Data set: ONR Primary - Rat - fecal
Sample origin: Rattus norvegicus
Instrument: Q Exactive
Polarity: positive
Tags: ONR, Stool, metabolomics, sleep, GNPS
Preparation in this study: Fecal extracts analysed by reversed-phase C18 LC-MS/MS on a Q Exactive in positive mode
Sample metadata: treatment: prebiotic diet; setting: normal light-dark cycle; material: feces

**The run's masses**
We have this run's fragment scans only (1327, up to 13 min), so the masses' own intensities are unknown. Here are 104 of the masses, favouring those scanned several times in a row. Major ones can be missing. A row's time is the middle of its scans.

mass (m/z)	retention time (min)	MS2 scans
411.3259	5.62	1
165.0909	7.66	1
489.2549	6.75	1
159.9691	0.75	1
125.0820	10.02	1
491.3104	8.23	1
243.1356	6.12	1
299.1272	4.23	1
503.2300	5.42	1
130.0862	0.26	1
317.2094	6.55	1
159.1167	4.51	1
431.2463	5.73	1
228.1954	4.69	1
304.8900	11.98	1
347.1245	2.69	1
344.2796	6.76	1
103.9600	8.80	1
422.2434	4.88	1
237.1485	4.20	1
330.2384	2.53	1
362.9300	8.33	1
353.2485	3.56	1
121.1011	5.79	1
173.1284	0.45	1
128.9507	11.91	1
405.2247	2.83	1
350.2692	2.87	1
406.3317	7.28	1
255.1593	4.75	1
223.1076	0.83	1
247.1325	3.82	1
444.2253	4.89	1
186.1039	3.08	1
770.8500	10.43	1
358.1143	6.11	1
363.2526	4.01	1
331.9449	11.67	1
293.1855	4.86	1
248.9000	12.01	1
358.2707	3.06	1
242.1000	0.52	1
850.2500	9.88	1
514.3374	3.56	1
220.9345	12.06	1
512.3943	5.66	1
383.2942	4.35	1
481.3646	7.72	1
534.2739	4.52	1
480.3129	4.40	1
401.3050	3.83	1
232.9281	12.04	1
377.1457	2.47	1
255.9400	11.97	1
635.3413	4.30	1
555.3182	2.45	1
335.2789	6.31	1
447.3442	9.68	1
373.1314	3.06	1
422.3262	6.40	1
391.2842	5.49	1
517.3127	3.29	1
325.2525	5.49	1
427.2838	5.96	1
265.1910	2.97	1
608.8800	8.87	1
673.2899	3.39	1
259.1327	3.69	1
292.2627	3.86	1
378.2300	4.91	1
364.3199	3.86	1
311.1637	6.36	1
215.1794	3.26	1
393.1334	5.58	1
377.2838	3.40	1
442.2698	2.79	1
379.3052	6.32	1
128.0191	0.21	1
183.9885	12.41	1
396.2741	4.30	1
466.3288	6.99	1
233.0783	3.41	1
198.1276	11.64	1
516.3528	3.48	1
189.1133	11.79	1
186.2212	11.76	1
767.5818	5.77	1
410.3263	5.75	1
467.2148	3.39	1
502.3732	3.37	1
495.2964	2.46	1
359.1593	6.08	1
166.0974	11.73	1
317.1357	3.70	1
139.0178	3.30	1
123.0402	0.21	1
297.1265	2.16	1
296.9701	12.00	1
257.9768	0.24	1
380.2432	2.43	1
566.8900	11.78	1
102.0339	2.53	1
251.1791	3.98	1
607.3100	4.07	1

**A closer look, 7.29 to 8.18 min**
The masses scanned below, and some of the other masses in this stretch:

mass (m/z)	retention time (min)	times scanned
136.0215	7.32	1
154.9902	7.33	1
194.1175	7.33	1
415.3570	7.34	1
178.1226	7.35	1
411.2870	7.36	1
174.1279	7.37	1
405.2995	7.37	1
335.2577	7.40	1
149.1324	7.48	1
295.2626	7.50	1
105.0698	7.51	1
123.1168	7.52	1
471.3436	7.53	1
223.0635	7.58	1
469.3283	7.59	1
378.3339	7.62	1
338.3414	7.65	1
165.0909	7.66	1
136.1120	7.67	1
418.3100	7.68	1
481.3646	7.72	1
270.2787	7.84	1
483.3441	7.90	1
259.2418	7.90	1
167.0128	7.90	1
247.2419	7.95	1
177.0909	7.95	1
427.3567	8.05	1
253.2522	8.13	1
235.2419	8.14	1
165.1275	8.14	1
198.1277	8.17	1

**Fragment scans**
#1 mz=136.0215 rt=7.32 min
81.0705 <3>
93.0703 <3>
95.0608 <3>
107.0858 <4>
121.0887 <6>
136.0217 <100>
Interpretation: Best ion formula, uncertain: C7H6NS+.

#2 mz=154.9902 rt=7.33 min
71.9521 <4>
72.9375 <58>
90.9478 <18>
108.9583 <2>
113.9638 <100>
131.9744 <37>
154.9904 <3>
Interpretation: Likely inorganic or metal-containing ion.

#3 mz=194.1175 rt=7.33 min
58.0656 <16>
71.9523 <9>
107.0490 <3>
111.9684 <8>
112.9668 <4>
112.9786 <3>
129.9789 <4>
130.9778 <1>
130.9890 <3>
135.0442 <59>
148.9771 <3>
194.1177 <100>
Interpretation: Likely formula C11H16NO2 ([M]+, ion C11H16NO2+).
Peak assignments:
m/z 194.1177 precursor
m/z 135.0442 C8H7O2+ loss of C3H9N
m/z 107.0490 C7H7O+ loss of C4H9NO
m/z 58.0656 C3H8N+
Possible structures for C11H16NO2 [M]+ (probability):
48% (4-carboxyphenyl)methyl-trimethylazanium, C[N+](C)(C)Cc1ccc(C(=O)O)cc1
3% (3-carboxyphenyl)methyl-trimethylazanium, C[N+](C)(C)Cc1cccc(C(=O)O)c1
49% something else

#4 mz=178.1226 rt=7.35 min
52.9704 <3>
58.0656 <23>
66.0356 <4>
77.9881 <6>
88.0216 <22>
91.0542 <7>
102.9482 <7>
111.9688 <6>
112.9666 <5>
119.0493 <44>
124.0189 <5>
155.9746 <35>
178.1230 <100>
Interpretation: Composition C11H16NO+; not identified further.

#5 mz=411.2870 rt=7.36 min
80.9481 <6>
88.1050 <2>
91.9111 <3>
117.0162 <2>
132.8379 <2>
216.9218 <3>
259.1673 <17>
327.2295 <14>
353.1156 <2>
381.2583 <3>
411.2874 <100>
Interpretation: Best ion formula, uncertain: C25H40NaO3+. This scan alone may not settle the call.
Peak assignments:
m/z 411.2874 precursor
m/z 327.2295 C20H32NaO2+ loss of C5H8O
m/z 259.1673 C15H24NaO2+

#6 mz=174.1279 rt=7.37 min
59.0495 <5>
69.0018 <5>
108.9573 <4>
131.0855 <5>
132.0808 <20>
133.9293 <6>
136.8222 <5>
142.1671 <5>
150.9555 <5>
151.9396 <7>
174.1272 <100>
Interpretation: Likely formula C12H15N ([M+H]+, ion C12H16N+).

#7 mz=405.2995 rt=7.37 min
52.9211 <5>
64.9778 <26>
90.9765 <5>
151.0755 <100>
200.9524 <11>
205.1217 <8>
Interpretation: [M+H]+ of C25H40O4; a weak lead is 11'-Carboxy-gamma-chromanol, Cc1c(O)cc2c(c1C)OC(C)(CCCC(C)CCCC(C)CCC(=O)O)CC2 or something close to it.
Peak assignments:
m/z 205.1217 C13H17O2+
m/z 151.0755 C9H11O2+
Possible structures for C25H40O4 [M+H]+ (probability):
42% 11'-Carboxy-gamma-chromanol, Cc1c(O)cc2c(c1C)OC(C)(CCCC(C)CCCC(C)CCC(=O)O)CC2
58% something else

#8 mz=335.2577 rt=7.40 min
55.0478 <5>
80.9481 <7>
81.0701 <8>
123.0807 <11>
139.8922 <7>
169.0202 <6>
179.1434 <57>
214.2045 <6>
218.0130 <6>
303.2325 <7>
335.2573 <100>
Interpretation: Best ion formula, uncertain: C21H35O3+.
Peak assignments:
m/z 335.2573 precursor
m/z 303.2325 C20H31O2+ loss of CH4O
m/z 179.1434 C12H19O+
m/z 123.0807 C8H11O+
m/z 81.0701 C6H9+
Possible structures for C21H34O3 [M+H]+ (probability):
10% COCCCC(OC(C)=O)C1CC2CC1C1C3CC(C(C)C3C)C21
90% something else

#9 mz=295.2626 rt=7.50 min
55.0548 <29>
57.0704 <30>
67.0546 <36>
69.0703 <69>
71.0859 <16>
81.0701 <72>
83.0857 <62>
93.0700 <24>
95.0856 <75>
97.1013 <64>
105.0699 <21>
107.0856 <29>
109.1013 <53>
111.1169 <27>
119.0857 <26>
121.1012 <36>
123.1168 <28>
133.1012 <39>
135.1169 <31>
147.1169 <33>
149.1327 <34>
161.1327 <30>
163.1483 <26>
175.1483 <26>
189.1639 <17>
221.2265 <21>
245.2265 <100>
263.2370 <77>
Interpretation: A weak lead: FA 18:1;O methyl ester, C19H36O3, [M+H-H2O]+.
Peak assignments:
m/z 263.2370 C18H31O+ loss of CH4O
m/z 245.2265 C18H29+
m/z 221.2265 C16H29+ loss of C3H6O2
m/z 163.1483 C12H19+
m/z 161.1327 C12H17+
m/z 149.1327 C11H17+
m/z 147.1169 C11H15+
m/z 135.1169 C10H15+
m/z 133.1012 C10H13+
m/z 123.1168 C9H15+
m/z 121.1012 C9H13+
m/z 119.0857 C9H11+
m/z 111.1169 C8H15+
m/z 109.1013 C8H13+
m/z 107.0856 C8H11+
m/z 105.0699 C8H9+
m/z 97.1013 C7H13+
m/z 95.0856 C7H11+
m/z 93.0700 C7H9+
m/z 83.0857 C6H11+
m/z 81.0701 C6H9+
m/z 71.0859 C5H11+
m/z 69.0703 C5H9+
m/z 67.0546 C5H7+
m/z 57.0704 C4H9+
m/z 55.0548 C4H7+

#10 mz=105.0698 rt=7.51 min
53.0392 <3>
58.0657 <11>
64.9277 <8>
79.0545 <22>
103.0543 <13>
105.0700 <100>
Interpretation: Composition C8H9+; not identified further.

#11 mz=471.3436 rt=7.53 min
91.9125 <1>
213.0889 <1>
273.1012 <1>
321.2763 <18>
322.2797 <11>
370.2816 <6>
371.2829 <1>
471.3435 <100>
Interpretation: Best ion formula, uncertain: C28H48NaO4+. This ion alone may not settle the call.
Peak assignments:
m/z 471.3435 precursor
m/z 321.2763 C19H38NaO2+
m/z 213.0889 C12H14NaO2+

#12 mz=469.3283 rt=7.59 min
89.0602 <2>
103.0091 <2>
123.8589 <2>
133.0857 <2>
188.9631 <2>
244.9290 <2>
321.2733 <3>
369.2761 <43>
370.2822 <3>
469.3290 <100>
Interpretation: Likely formula C28H46O4 ([M+Na]+, ion C28H46NaO4+).
Peak assignments:
m/z 469.3290 precursor
m/z 369.2761 C23H38NaO2+

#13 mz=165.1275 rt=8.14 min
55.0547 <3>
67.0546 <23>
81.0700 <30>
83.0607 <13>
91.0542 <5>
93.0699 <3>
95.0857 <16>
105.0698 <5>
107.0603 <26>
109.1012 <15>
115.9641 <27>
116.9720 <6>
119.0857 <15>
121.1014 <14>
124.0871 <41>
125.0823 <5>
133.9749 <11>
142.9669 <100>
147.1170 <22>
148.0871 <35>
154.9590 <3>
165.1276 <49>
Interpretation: Best ion formula, uncertain: C11H17O+.

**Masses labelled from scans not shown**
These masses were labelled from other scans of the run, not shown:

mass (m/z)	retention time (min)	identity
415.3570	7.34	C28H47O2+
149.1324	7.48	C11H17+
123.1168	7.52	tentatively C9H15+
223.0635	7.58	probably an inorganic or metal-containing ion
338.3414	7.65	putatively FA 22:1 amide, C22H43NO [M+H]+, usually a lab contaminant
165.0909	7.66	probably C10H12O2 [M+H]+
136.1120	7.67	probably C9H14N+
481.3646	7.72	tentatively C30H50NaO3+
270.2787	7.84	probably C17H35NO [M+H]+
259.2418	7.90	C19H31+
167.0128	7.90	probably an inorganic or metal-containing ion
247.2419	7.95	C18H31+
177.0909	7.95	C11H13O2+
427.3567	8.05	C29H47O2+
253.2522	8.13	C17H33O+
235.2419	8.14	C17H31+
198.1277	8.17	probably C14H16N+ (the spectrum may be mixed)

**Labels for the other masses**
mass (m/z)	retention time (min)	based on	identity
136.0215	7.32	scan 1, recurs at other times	tentatively C7H6NS+ (perhaps background, or a peak's tail)
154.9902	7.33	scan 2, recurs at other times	probably an inorganic or metal-containing ion (perhaps background, or a peak's tail)
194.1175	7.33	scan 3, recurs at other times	probably C11H16NO2 [M]+ (perhaps background, or a peak's tail)
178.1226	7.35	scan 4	probably C11H16NO+
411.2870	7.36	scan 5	tentatively C25H40NaO3+
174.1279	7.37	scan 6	probably C12H15N [M+H]+
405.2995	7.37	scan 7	tentatively 11'-Carboxy-gamma-chromanol or an isomer, C25H40O4 [M+H]+
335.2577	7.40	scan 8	tentatively C21H35O3+
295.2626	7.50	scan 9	tentatively FA 18:1;O methyl ester, C19H36O3 [M+H-H2O]+
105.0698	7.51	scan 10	probably C8H9+
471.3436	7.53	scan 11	tentatively C28H48NaO4+
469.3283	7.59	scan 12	probably C28H46O4 [M+Na]+
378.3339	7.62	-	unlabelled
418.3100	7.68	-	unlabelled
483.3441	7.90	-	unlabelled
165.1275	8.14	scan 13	tentatively C11H17O+